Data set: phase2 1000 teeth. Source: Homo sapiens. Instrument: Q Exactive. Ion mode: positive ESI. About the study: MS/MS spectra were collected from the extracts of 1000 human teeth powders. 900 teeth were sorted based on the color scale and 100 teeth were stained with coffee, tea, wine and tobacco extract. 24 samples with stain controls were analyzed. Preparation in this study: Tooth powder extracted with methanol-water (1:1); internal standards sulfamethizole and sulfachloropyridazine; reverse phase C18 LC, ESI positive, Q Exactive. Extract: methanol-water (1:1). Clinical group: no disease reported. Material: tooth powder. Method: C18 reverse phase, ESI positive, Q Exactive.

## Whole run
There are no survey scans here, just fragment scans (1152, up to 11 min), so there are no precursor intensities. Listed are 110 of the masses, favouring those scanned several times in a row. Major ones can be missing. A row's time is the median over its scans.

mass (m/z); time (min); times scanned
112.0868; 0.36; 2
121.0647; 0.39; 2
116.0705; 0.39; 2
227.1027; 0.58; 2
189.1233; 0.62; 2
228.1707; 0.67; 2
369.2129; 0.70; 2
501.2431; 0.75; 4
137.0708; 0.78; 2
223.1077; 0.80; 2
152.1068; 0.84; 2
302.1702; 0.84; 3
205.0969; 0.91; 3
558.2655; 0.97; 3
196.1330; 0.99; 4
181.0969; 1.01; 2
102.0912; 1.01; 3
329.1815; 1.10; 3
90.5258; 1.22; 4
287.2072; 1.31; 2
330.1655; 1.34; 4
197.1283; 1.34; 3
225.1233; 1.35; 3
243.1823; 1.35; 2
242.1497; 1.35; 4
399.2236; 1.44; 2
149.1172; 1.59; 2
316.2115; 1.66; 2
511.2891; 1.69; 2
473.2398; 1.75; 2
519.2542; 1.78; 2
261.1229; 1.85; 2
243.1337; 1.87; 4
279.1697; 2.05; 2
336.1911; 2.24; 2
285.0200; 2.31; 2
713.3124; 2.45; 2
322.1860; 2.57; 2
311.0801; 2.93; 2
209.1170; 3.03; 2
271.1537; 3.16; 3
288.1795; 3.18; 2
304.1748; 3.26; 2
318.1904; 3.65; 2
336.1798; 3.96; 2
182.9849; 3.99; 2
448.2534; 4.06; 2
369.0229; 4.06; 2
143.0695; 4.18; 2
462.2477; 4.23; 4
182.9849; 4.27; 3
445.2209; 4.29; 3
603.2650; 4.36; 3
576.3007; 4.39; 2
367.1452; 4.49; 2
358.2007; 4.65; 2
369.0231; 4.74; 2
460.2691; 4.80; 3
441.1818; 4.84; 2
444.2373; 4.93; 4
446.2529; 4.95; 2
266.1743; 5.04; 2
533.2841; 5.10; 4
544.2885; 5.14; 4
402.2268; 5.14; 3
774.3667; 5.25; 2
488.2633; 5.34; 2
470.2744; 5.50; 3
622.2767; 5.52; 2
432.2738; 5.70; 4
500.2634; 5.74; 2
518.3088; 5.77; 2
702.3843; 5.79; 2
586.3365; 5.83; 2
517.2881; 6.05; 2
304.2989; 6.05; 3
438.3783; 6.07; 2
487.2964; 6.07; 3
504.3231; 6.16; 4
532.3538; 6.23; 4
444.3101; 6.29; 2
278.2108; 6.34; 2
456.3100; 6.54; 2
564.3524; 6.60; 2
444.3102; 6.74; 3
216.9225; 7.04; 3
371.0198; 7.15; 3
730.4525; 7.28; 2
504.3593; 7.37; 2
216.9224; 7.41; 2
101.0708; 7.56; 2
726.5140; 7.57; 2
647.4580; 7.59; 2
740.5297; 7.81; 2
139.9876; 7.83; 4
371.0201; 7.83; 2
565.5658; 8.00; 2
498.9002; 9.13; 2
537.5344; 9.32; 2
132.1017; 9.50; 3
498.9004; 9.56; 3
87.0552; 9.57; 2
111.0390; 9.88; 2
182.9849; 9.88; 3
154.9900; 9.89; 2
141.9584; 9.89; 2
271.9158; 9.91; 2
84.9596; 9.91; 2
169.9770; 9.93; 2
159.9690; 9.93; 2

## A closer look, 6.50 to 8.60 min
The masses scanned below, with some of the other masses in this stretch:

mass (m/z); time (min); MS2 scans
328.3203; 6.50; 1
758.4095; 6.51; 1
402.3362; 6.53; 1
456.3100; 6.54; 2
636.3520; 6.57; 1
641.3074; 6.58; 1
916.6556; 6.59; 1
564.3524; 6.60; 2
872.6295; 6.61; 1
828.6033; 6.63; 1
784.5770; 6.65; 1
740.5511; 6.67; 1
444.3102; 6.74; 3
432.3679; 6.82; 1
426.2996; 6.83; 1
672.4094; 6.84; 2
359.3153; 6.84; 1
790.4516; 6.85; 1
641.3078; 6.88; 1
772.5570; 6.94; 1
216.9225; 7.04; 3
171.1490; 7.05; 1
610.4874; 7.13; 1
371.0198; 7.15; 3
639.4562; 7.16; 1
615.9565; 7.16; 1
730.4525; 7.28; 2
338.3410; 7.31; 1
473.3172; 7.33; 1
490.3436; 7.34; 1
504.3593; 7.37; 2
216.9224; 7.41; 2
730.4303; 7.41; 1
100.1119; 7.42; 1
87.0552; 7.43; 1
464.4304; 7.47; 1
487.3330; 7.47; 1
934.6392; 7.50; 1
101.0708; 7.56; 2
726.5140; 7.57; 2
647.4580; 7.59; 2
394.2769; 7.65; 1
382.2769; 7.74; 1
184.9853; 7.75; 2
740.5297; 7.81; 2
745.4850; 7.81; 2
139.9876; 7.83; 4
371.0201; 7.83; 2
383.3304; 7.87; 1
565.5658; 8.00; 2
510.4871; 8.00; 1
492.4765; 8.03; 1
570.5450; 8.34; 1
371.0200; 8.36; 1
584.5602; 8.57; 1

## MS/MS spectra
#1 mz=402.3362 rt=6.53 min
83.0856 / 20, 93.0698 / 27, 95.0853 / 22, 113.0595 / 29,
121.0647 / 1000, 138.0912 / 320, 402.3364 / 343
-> Likely formula C26H43NO2 ([M+H]+, ion C26H44NO2+). Likely class: Phenols.
Annotated peaks: 402.3364: C26H44NO2+ precursor; 138.0912: C8H12NO+; 121.0647: C8H9O+

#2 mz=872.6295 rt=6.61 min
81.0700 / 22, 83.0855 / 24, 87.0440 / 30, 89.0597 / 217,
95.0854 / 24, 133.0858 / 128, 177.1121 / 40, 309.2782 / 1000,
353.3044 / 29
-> Likely formula C44H86O15 ([M+NH4]+, ion C44H90NO15+).
Structure candidates for C44H86O15 [M+NH4]+, most likely first: CCCCCCCCC=CCCCCCCCC(=O)OCCOCCOCCOCCOCCOCCOCCOCCOCCOCCOCCOCCOCCO (in silico) 0.20; something else 0.80
Annotated peaks: 309.2782: C20H37O2+; 177.1121: C8H17O4+; 133.0858: C6H13O3+; 89.0597: C4H9O2+

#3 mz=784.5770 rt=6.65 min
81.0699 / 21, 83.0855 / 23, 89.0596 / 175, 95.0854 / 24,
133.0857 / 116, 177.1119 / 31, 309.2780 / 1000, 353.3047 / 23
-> Likely formula C40H78O13 ([M+NH4]+, ion C40H82NO13+).
Structure candidates for C40H78O13 [M+NH4]+, most likely first: CCCCCCCCC=CCCCCCCCC(=O)OCCOCCOCCOCCOCCOCCOCCOCCOCCOCCOCCO (in silico) 0.20; something else 0.80
Annotated peaks: 309.2780: C20H37O2+; 133.0857: C6H13O3+; 89.0596: C4H9O2+

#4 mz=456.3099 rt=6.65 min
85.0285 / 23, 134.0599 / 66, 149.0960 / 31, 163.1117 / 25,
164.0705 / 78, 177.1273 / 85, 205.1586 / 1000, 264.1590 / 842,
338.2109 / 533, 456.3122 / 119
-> Likely formula C28H41NO4 ([M+H]+, ion C28H42NO4+).
Annotated peaks: 456.3122: C28H42NO4+ precursor; 338.2109: C22H28NO2+ loss of C6H14O2; 264.1590: C15H22NO3+ loss of C13H20O; 205.1586: C14H21O+; 177.1273: C12H17O+; 164.0705: C9H10NO2+; 134.0599: C8H8NO+

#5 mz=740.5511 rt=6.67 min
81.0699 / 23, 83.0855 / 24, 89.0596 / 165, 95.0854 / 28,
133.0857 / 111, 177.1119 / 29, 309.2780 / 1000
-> Likely formula C38H74O12 ([M+NH4]+, ion C38H78NO12+). Likely class: Fatty Acyls.
Structure candidates for C38H74O12 [M+NH4]+, most likely first: CCCCCCCCC=CCCCCCCCC(=O)OCCOCCOCCOCCOCCOCCOCCOCCOCCOCCO (in silico) 0.22; something else 0.78
Annotated peaks: 309.2780: C20H37O2+; 133.0857: C6H13O3+; 89.0596: C4H9O2+

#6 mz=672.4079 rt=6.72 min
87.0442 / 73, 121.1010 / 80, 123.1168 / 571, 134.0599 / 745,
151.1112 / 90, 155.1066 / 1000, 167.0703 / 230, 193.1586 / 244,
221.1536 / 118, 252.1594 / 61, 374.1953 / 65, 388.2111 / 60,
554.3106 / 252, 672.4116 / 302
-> Low-mass fragments fit 155.1066 C9H15O2+, 123.1168 C9H15+, 121.1010 C9H13+, 87.0442 C4H7O2+. Formula candidates: C38H58NO9+ 0.14. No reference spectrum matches.

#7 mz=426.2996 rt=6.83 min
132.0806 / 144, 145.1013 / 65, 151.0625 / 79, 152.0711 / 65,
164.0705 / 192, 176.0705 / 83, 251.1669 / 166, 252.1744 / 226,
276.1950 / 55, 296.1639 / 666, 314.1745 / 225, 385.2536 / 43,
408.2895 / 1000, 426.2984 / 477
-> Likely formula C27H39NO3 ([M+H]+, ion C27H40NO3+).
Annotated peaks: 426.2984: C27H40NO3+ precursor; 408.2895: C27H38NO2+ loss of H2O; 314.1745: C19H24NO3+ loss of C8H16; 296.1639: C19H22NO2+ loss of C8H18O; 276.1950: C17H26NO2+ loss of C10H14O; 252.1744: C18H22N+ loss of C9H18O3; 251.1669: C18H21N+•; 176.0705: C10H10NO2+; 164.0705: C9H10NO2+; 152.0711: C8H10NO2+; 145.1013: C11H13+; 132.0806: C9H10N+

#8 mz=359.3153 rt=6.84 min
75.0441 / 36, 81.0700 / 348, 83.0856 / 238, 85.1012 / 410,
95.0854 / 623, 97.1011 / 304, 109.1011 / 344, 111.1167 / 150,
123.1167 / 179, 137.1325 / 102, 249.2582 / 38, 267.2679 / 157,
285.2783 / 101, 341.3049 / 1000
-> C21H42O4, [M+H]+: MG 18:0 or an isomer (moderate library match). Class: monoacylglycerol.
Annotated peaks: 341.3049: C21H41O3+ loss of H2O; 285.2783: C18H37O2+ loss of C3H6O2; 267.2679: C18H35O+ loss of C3H8O3; 249.2582: C18H33+; 137.1325: C10H17+; 123.1167: C9H15+; 111.1167: C8H15+; 109.1011: C8H13+; 97.1011: C7H13+; 95.0854: C7H11+; 85.1012: C6H13+; 83.0856: C6H11+; 81.0700: C6H9+; 75.0441: C3H7O2+

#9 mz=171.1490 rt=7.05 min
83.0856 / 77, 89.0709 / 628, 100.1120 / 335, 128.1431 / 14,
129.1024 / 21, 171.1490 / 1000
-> Likely formula C9H18N2O ([M+H]+, ion C9H19N2O+).
Structure candidates for C9H18N2O [M+H]+, most likely first: 1-Cyclohexyl-3-ethylurea, CCNC(=O)NC1CCCCC1 0.24; 2-amino-N-cyclohexylpropanamide, CC(N)C(=O)NC1CCCCC1 0.07; something else 0.69
Annotated peaks: 171.1490: C9H19N2O+ precursor; 100.1120: C6H14N+ loss of C3H5NO; 89.0709: C3H9N2O+ loss of C6H10; 83.0856: C6H11+ loss of C3H8N2O

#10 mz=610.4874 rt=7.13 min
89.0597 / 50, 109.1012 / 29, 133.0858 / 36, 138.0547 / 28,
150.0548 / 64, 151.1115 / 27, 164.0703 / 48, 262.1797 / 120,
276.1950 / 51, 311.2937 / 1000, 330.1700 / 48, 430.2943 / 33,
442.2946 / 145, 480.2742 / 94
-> Formula candidates: C32H68NO9+ 0.21. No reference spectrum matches.

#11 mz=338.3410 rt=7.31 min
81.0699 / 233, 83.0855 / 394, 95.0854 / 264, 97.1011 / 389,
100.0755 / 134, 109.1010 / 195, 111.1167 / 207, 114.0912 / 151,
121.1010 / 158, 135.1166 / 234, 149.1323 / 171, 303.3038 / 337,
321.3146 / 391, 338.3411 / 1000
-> FA 22:1 amide, C22H43NO, [M+H]+ (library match). Class: fatty acid amide.
Annotated peaks: 338.3411: C22H44NO+ precursor; 321.3146: C22H41O+ loss of NH3; 303.3038: C22H39+ loss of H2O + NH3; 149.1323: C11H17+; 135.1166: C10H15+; 121.1010: C9H13+; 114.0912: C6H12NO+; 111.1167: C8H15+; 109.1010: C8H13+; 100.0755: C5H10NO+; 97.1011: C7H13+; 95.0854: C7H11+; 83.0855: C6H11+; 81.0699: C6H9+

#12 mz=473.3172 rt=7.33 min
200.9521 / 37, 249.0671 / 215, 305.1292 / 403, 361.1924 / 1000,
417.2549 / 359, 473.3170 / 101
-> Likely formula C29H45O3P ([M+H]+, ion C29H46O3P+). Likely class: Benzene and substituted derivatives.
Structure candidates for C29H45O3P [M+H]+, most likely first: CC(C)(C)c1ccc(OP(C)(=O)Oc2ccc(C(C)(C)C)cc2C(C)(C)C)c(C(C)(C)C)c1 0.25; bis(2,4-ditert-butylphenyl) methyl phosphite, COP(Oc1ccc(C(C)(C)C)cc1C(C)(C)C)Oc1ccc(C(C)(C)C)cc1C(C)(C)C 0.14; Cc1cc(C(C)(C)C)c(OP(O)Oc2ccc(C(C)(C)C)cc2C(C)(C)C)c(C(C)(C)C)c1 0.11; something else 0.50
Annotated peaks: 473.3170: C29H46O3P+ precursor; 417.2549: C25H38O3P+ loss of C4H8; 361.1924: C21H30O3P+ loss of C8H16; 305.1292: C17H22O3P+ loss of C12H24; 249.0671: C13H14O3P+

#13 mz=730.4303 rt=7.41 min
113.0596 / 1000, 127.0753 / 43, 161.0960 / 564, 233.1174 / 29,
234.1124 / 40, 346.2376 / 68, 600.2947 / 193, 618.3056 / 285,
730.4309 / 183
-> Formula candidates: C44H60NO8+ 0.40. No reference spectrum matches.

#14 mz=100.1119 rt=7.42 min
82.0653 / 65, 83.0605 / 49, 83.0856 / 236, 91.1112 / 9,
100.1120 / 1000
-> The ion is C6H14N+.
Annotated peaks: 100.1120: C6H14N+ precursor; 83.0856: C6H11+ loss of NH3

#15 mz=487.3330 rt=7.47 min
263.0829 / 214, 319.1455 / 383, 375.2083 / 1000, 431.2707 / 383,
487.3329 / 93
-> Likely formula C30H47O3P ([M+H]+, ion C30H48O3P+). Likely class: Benzene and substituted derivatives.
Structure candidates for C30H47O3P [M+H]+, most likely first: CCP(=O)(Oc1ccc(C(C)(C)C)cc1C(C)(C)C)Oc1ccc(C(C)(C)C)cc1C(C)(C)C (in silico) 0.08; bis(2,4-ditert-butyl-6-methylphenyl) hydrogen phosphite, Cc1cc(C(C)(C)C)cc(C(C)(C)C)c1OP(O)Oc1c(C)cc(C(C)(C)C)cc1C(C)(C)C 0.06; bis(2,4-ditert-butylphenyl) ethyl phosphite, CCOP(Oc1ccc(C(C)(C)C)cc1C(C)(C)C)Oc1ccc(C(C)(C)C)cc1C(C)(C)C 0.04; bis(2,6-ditert-butyl-4-methylphenyl) hydrogen phosphite, Cc1cc(C(C)(C)C)c(OP(O)Oc2c(C(C)(C)C)cc(C)cc2C(C)(C)C)c(C(C)(C)C)c1 0.04; something else 0.78
Annotated peaks: 487.3329: C30H48O3P+ precursor; 431.2707: C26H40O3P+ loss of C4H8; 375.2083: C22H32O3P+ loss of C8H16; 319.1455: C18H24O3P+ loss of C12H24; 263.0829: C14H16O3P+

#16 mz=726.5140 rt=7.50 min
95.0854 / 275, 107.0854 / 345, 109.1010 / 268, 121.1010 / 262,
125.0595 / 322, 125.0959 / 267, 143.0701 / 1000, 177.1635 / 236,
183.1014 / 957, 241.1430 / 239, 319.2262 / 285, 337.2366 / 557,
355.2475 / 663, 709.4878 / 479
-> The ion is C40H72NO10+.
Annotated peaks: 709.4878: C40H69O10+ loss of NH3; 355.2475: C20H35O5+; 337.2366: C20H33O4+; 319.2262: C20H31O3+; 241.1430: C13H21O4+; 183.1014: C10H15O3+; 177.1635: C13H21+; 143.0701: C7H11O3+; 125.0959: C8H13O+; 125.0595: C7H9O2+; 121.1010: C9H13+; 109.1010: C8H13+; 107.0854: C8H11+; 95.0854: C7H11+

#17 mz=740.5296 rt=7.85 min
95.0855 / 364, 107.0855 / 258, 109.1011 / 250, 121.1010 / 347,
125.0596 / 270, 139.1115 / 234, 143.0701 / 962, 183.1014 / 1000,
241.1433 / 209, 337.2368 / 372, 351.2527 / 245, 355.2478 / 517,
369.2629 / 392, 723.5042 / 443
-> Likely formula C41H70O10 ([M+NH4]+, ion C41H74NO10+).
Annotated peaks: 723.5042: C41H71O10+ loss of NH3; 369.2629: C21H37O5+; 355.2478: C20H35O5+; 351.2527: C21H35O4+; 337.2368: C20H33O4+; 241.1433: C13H21O4+; 183.1014: C10H15O3+; 143.0701: C7H11O3+; 139.1115: C9H15O+; 125.0596: C7H9O2+; 121.1010: C9H13+; 109.1011: C8H13+; 107.0855: C8H11+; 95.0855: C7H11+

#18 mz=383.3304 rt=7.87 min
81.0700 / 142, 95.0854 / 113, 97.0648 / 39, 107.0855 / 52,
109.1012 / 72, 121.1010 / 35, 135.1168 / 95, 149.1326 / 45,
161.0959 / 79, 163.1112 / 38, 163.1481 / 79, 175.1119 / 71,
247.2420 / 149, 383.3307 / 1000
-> [M+H]+ of Cholest-4,6-Dien-3-One (C27H42O); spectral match. CC(C)CCCC(C)C1CCC2C3C=CC4=CC(=O)CCC4(C)C3CCC12C The isomer CC(C)CCCC(C)C1CCC2C3=CC=C4CC(=O)CCC4(C)C3CCC21C fits about as well. Compound class: Lipids and lipid-like molecules > Steroids and steroid derivatives.
Annotated peaks: 383.3307: C27H43O+ precursor; 247.2420: C18H31+ loss of C9H12O; 175.1119: C12H15O+; 163.1481: C12H19+; 163.1112: C11H15O+; 161.0959: C11H13O+; 149.1326: C11H17+; 135.1168: C10H15+; 121.1010: C9H13+; 109.1012: C8H13+; 107.0855: C8H11+; 97.0648: C6H9O+; 95.0854: C7H11+; 81.0700: C6H9+

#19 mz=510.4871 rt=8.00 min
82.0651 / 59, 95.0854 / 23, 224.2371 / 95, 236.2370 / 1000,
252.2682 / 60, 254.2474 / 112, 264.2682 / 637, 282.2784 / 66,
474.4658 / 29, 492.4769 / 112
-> Level 3: Cer 32:1;O2 | C32H63NO3 | [M+H]+.
Annotated peaks: 492.4769: C32H62NO2+ loss of H2O; 282.2784: C18H36NO+; 264.2682: C18H34N+; 254.2474: C16H32NO+; 252.2682: C17H34N+; 236.2370: C16H30N+; 224.2371: C15H30N+; 82.0651: C5H8N+

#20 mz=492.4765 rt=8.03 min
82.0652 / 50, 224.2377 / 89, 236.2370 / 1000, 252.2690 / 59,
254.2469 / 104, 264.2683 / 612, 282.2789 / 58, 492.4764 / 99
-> Comes out with scan 19, and together they fit one molecule, C32H63NO3, as [M+H]+ there and [M+H-H2O]+ here. Fragments are those of a ceramide. Mass fits Cer 32:1;O2, C32H63NO3, as [M+H-H2O]+.
Annotated peaks: 492.4764: C32H62NO2+ precursor; 282.2789: C18H36NO+; 264.2683: C18H34N+; 254.2469: C16H32NO+; 252.2690: C17H34N+; 236.2370: C16H30N+; 224.2377: C15H30N+; 82.0652: C5H8N+

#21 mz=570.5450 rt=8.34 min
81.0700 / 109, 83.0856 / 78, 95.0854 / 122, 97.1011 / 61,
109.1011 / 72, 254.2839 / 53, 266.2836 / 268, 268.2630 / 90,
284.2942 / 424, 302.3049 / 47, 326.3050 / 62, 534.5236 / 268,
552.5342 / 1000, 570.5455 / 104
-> Likely formula C35H71NO4 ([M+H]+, ion C35H72NO4+). Likely class: Sphingolipids.
Annotated peaks: 570.5455: C35H72NO4+ precursor; 552.5342: C35H70NO3+ loss of H2O; 534.5236: C35H68NO2+ loss of 2 H2O; 326.3050: C20H40NO2+; 302.3049: C18H40NO2+; 284.2942: C18H38NO+; 268.2630: C17H34NO+; 266.2836: C18H36N+; 254.2839: C17H36N+; 109.1011: C8H13+; 97.1011: C7H13+; 95.0854: C7H11+; 83.0856: C6H11+; 81.0700: C6H9+

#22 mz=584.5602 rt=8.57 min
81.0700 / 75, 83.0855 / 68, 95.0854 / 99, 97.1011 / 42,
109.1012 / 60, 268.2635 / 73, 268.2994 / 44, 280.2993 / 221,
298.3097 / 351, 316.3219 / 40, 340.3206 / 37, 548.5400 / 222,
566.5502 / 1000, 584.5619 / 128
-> Likely formula C36H73NO4 ([M+H]+, ion C36H74NO4+). Likely class: Sphingolipids.
Annotated peaks: 584.5619: C36H74NO4+ precursor; 566.5502: C36H72NO3+ loss of H2O; 548.5400: C36H70NO2+ loss of 2 H2O; 316.3219: C19H42NO2+; 298.3097: C19H40NO+; 280.2993: C19H38N+; 268.2994: C18H38N+; 268.2635: C17H34NO+; 109.1012: C8H13+; 97.1011: C7H13+; 95.0854: C7H11+; 83.0855: C6H11+; 81.0700: C6H9+

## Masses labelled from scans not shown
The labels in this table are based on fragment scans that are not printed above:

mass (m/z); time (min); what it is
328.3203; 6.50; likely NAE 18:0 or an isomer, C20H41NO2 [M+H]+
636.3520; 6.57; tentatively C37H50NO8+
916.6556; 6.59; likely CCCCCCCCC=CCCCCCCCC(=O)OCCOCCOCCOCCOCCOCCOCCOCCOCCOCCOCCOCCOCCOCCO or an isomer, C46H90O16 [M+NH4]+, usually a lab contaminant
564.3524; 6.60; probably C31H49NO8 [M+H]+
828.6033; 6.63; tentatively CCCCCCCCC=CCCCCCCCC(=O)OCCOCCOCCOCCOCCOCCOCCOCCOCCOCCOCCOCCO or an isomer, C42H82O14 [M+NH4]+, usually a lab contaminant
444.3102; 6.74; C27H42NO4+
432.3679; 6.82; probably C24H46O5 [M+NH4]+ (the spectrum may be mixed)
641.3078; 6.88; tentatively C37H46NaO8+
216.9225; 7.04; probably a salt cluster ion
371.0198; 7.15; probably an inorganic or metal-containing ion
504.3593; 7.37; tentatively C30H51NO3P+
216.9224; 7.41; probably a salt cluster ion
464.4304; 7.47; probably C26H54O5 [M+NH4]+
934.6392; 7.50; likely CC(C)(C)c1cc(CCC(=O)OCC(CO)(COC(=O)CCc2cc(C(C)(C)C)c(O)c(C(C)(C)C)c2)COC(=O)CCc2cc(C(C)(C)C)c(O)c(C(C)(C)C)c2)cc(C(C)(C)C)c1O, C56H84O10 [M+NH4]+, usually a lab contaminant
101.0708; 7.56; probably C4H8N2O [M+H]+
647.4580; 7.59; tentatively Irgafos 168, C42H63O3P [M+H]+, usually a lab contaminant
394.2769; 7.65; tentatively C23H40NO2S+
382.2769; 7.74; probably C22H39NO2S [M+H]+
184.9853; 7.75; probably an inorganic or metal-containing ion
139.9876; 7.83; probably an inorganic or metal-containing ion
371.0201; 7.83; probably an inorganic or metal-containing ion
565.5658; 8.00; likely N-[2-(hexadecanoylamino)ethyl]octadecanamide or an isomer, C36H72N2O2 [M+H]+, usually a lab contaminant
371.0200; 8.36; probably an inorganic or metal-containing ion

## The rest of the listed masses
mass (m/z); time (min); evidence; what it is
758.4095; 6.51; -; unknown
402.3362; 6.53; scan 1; probably C26H43NO2 [M+H]+
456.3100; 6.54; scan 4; probably C28H41NO4 [M+H]+
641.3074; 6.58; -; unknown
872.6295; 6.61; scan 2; probably C44H86O15 [M+NH4]+
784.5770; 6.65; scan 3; probably C40H78O13 [M+NH4]+
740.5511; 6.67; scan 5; probably C38H74O12 [M+NH4]+
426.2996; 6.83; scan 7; probably C27H39NO3 [M+H]+
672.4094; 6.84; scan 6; unknown
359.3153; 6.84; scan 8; tentatively MG 18:0 or an isomer, C21H42O4 [M+H]+
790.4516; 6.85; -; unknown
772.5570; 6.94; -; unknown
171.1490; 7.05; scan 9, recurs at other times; probably C9H18N2O [M+H]+ (perhaps background, or a peak's tail)
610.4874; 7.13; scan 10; unknown
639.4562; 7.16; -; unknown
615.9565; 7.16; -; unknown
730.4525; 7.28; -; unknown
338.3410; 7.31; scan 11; putatively FA 22:1 amide, C22H43NO [M+H]+, usually a lab contaminant
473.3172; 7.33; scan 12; probably C29H45O3P [M+H]+
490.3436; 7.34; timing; probably [M+NH4]+ of the molecule that gives 473.3172 (C29H45O3P)
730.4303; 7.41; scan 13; unknown
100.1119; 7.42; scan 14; C6H14N+
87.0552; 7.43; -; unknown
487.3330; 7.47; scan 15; probably C30H47O3P [M+H]+
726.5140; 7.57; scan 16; C40H72NO10+
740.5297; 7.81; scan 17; probably C41H70O10 [M+NH4]+
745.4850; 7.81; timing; probably [M+Na]+ of the molecule that gives 740.5297 (C41H70O10)
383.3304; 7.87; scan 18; putatively Cholest-4,6-Dien-3-One or an isomer, C27H42O [M+H]+
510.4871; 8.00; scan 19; Cer 32:1;O2, C32H63NO3 [M+H]+
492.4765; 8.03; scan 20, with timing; probably [M+H-H2O]+ of the molecule that gives 510.4871 (Cer 32:1;O2)
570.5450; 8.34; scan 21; probably C35H71NO4 [M+H]+
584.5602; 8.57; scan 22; probably C36H73NO4 [M+H]+

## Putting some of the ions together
- At 7.33 min, 2 masses probably come from one molecule, C29H45O3P: 473.3172 [M+H]+ and 490.3436 [M+NH4]+.
- At 7.81 min, 2 masses probably come from one molecule, C41H70O10: 740.5297 [M+NH4]+ and 745.4850 [M+Na]+.
- At 8.00 min, 2 masses probably come from one molecule, Cer 32:1;O2 (C32H63NO3): 510.4871 [M+H]+ and 492.4765 [M+H-H2O]+.